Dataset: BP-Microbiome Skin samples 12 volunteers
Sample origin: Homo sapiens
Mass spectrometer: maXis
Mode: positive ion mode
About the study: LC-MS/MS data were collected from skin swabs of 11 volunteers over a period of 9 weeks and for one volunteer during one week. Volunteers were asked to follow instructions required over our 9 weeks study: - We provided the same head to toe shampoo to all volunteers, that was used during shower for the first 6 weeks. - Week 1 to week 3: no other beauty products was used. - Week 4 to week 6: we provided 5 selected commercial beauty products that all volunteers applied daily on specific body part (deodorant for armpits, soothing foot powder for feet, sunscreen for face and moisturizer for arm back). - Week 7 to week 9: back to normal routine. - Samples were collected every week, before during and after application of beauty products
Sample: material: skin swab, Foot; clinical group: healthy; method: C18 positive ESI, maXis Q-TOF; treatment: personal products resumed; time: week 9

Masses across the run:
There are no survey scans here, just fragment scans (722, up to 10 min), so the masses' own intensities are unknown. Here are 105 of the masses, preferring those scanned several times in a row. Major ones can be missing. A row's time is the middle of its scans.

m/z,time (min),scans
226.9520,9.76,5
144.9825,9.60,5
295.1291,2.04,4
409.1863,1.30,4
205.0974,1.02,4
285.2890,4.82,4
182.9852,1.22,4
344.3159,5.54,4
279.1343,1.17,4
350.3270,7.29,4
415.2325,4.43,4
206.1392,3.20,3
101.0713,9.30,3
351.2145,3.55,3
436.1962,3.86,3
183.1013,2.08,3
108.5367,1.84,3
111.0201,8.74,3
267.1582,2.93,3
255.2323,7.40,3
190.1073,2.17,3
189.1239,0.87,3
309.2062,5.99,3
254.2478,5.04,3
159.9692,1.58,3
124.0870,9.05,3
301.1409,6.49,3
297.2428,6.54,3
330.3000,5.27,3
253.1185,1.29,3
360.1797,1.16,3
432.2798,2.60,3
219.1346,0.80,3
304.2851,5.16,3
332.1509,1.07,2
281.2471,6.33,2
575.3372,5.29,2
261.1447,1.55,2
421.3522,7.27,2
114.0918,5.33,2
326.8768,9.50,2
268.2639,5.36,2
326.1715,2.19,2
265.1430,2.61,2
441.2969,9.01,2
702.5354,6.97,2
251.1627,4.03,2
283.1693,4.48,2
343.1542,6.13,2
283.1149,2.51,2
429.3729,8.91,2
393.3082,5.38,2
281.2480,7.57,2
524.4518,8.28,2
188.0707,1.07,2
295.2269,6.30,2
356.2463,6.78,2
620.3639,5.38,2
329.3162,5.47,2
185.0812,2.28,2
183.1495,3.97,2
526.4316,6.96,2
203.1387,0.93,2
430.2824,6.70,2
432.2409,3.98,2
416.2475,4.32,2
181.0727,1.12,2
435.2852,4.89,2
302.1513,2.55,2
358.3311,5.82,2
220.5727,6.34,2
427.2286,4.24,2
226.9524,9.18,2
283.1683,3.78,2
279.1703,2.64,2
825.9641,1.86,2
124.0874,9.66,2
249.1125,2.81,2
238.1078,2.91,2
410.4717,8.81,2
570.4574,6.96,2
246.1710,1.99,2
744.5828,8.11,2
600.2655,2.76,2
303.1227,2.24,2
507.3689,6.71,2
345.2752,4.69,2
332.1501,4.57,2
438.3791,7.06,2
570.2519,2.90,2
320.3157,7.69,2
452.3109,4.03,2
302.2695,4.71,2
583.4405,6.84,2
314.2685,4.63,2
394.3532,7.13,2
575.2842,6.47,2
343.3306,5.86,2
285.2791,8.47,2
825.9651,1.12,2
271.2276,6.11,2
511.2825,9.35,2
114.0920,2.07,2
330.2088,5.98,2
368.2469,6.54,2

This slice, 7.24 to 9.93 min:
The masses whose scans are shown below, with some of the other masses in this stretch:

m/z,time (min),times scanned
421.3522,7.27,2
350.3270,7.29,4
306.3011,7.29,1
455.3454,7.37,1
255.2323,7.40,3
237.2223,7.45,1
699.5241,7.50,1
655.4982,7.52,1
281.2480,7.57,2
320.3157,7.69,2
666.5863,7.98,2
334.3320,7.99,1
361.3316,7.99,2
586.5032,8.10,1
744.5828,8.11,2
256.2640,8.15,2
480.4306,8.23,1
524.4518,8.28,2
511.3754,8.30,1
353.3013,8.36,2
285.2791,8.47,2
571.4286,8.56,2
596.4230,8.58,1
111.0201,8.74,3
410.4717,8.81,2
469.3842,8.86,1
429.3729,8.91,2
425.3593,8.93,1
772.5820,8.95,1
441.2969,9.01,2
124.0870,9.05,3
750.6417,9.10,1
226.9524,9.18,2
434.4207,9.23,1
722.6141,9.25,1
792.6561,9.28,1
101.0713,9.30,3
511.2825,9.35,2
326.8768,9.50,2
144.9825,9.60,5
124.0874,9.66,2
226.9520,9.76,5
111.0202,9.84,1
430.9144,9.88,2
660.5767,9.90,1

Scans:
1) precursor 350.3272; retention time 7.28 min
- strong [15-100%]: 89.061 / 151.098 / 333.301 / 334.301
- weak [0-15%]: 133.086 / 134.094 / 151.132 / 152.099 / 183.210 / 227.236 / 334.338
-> C19H44NO4+; most likely C19H40O4 as [M+NH4]+. No structure assigned.
Ranked candidates for C19H40O4 [M+NH4]+: 2-[2-(2-tridecoxyethoxy)ethoxy]ethanol, CCCCCCCCCCCCCOCCOCCOCCO, p=0.50; not listed, p=0.50
Fragment ions: 151.098 C6H15O4+; 183.210 C13H27+; 333.301 C19H41O4+ loss of NH3

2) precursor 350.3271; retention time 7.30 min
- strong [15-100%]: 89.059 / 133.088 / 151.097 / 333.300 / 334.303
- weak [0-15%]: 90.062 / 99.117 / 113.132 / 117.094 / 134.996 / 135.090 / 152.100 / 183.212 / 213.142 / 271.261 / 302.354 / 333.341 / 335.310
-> C19H44NO4+; most likely C19H40O4 as [M+NH4]+. No structure assigned.
Ranked candidates for C19H40O4 [M+NH4]+: 2-[2-(2-tridecoxyethoxy)ethoxy]ethanol, CCCCCCCCCCCCCOCCOCCOCCO, p=0.50; not listed, p=0.50
Fragment ions: 99.117 C7H15+; 113.132 C8H17+; 151.097 C6H15O4+; 271.261 C17H35O2+; 333.300 C19H41O4+ loss of NH3

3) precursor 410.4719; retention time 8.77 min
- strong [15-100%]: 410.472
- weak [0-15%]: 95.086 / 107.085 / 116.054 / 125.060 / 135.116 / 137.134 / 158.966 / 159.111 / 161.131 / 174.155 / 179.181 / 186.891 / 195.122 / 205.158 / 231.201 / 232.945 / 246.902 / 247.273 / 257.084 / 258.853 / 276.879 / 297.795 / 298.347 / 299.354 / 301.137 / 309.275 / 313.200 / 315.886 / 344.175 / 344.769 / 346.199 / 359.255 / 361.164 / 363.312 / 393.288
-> Tentative composition C28H60N+.

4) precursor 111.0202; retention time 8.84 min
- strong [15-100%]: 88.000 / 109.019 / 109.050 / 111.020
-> Tentative composition C2H8O3P+. This scan alone may not settle the call. Much of the strong signal is not assigned to this ion.

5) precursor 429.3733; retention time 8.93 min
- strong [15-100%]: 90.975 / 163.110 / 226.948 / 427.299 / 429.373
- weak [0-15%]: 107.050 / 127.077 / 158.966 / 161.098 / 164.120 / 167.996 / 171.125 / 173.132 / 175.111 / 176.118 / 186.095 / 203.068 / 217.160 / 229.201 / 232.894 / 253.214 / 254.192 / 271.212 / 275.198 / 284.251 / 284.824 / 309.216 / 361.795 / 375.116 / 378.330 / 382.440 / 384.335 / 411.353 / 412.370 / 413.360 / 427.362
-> Tentative composition C29H49O2+. This scan alone may not settle the call.

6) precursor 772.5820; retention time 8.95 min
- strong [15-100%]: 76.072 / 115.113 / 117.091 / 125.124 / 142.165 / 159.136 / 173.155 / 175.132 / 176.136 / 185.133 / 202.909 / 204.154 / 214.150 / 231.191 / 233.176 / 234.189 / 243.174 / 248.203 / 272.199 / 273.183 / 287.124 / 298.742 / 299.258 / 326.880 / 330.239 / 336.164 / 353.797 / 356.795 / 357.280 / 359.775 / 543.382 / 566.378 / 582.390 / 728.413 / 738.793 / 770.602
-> Fragments with one fitting formula: 173.155 C10H21O2+, 115.113 C7H15O+.

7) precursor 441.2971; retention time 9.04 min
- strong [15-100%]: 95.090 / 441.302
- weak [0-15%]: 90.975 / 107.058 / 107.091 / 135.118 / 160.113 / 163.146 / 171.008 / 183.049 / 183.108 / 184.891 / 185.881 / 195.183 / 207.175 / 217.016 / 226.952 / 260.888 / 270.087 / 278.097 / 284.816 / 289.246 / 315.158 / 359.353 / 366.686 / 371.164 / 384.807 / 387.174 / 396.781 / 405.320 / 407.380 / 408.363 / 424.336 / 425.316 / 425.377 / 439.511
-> Neutral losses: HCl to 405.320. Fragments with one fitting formula: 135.118 C10H15+.

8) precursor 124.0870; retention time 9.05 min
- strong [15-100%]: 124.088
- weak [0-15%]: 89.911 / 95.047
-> C6H10N3+; most likely C6H9N3 as [M+H]+. No structure assigned. This scan alone may not settle the call.
Ranked candidates for C6H9N3 [M+H]+: 2-amino-4,6-dimethylpyrimidine, Cc1cc(C)nc(N)n1, p=0.45; 2,5-dimethylpyrimidin-4-amine, Cc1ncc(C)c(N)n1, p=0.04; not listed, p=0.51

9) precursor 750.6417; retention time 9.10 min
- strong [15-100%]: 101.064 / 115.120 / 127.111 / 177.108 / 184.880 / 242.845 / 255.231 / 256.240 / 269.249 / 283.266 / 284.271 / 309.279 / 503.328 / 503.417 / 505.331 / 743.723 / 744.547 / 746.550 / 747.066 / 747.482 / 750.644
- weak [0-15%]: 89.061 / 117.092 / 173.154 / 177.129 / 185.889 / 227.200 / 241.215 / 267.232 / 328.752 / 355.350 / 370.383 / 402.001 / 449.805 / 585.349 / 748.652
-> Fragments with one fitting formula: 117.092 C6H13O2+, 89.061 C4H9O2+.

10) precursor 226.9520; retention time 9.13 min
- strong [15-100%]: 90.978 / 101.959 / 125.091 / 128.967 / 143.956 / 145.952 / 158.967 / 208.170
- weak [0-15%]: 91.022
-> Likely salt cluster ion. This scan alone may not settle the call.

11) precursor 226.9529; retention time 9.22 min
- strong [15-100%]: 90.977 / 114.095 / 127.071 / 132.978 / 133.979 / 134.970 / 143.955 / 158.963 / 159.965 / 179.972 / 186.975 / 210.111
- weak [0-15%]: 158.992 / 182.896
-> Likely salt cluster ion. This scan alone may not settle the call.

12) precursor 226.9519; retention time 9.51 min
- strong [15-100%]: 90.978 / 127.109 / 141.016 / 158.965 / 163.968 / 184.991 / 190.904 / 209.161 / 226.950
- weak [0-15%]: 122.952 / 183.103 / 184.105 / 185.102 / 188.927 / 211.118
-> Likely salt cluster ion. This scan alone may not settle the call.

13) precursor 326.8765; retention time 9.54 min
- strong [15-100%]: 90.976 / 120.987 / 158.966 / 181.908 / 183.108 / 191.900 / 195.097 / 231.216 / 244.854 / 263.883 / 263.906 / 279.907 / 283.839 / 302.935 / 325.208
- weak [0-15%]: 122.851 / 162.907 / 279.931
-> Likely inorganic or metal-containing ion. This scan alone may not settle the call.

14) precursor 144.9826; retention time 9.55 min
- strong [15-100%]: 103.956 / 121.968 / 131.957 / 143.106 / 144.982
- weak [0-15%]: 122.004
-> Tentative composition C5H2N2NaS+. This scan alone may not settle the call. Much of the strong signal is not assigned to this ion.

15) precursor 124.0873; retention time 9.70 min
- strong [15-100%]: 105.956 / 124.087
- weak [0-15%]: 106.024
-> Tentative composition C6H10N3+. This scan alone may not settle the call.

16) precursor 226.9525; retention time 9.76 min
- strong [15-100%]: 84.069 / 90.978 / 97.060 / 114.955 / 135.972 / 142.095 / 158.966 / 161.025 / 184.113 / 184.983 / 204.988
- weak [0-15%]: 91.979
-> Likely salt cluster ion. This scan alone may not settle the call.

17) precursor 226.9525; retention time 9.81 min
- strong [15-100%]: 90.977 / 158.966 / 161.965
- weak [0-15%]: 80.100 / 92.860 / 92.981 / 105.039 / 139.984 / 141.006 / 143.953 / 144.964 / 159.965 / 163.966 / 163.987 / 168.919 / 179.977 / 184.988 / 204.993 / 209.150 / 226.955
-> Likely salt cluster ion.

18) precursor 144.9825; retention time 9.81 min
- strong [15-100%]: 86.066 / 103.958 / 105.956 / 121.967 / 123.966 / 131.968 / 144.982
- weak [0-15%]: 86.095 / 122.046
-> Tentative composition C5H2N2NaS+. This scan alone may not settle the call. Much of the strong signal is not assigned to this ion.

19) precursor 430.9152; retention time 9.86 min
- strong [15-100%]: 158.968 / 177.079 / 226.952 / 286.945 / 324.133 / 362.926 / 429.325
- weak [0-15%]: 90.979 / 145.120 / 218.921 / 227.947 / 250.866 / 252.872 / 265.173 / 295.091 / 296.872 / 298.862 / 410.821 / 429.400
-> Likely salt cluster ion. This scan alone may not settle the call.

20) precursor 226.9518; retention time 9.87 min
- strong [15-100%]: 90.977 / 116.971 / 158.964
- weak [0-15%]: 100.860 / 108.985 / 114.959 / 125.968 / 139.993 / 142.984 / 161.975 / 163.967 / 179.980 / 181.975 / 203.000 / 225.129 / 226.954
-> Likely salt cluster ion.

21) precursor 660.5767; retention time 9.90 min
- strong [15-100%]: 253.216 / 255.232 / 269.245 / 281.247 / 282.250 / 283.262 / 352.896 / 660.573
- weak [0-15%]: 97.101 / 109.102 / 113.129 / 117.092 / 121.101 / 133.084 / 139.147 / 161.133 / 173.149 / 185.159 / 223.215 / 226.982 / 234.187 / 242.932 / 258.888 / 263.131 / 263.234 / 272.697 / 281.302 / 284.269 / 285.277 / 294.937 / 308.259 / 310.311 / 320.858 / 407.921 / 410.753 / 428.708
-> Fragments with one fitting formula: 161.133 C12H17+, 139.147 C10H19+, 109.102 C8H13+, 97.101 C7H13+.

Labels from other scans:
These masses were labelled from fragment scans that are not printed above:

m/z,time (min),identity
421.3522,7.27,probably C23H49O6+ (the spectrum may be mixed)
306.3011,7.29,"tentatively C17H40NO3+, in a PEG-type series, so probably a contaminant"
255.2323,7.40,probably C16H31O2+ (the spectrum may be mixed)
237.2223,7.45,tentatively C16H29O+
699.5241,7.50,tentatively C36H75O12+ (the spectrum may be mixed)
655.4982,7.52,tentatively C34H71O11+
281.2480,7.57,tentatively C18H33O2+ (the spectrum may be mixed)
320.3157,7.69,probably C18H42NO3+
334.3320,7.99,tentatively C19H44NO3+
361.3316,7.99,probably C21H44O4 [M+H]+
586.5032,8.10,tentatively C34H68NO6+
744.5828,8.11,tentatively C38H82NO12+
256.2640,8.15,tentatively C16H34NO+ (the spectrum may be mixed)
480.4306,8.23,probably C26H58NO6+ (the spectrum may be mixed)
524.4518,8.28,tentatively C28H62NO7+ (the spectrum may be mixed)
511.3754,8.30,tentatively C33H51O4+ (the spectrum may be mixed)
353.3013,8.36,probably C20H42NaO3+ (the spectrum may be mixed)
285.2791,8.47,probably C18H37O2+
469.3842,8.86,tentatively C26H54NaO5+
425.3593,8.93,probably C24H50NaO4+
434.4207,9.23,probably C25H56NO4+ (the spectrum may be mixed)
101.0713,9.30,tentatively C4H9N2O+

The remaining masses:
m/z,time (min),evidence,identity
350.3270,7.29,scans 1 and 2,"probably C19H40O4 [M+NH4]+, in a PEG-type series, so probably a contaminant"
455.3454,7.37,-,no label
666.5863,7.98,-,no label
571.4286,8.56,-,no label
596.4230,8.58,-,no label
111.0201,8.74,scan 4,tentatively C2H8O3P+ (the spectrum may be mixed)
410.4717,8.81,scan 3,tentatively C28H60N+
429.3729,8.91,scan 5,tentatively C29H49O2+
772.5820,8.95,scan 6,no label
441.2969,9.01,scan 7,no label
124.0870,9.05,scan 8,probably C6H9N3 [M+H]+
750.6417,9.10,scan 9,no label
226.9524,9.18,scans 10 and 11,probably a salt cluster ion
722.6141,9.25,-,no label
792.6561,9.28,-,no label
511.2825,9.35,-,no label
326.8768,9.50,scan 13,probably an inorganic or metal-containing ion
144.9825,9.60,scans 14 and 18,tentatively C5H2N2NaS+ (the spectrum may be mixed)
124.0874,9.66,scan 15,tentatively C6H10N3+
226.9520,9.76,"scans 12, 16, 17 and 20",probably a salt cluster ion
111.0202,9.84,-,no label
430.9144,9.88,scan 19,probably a salt cluster ion
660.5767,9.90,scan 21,no label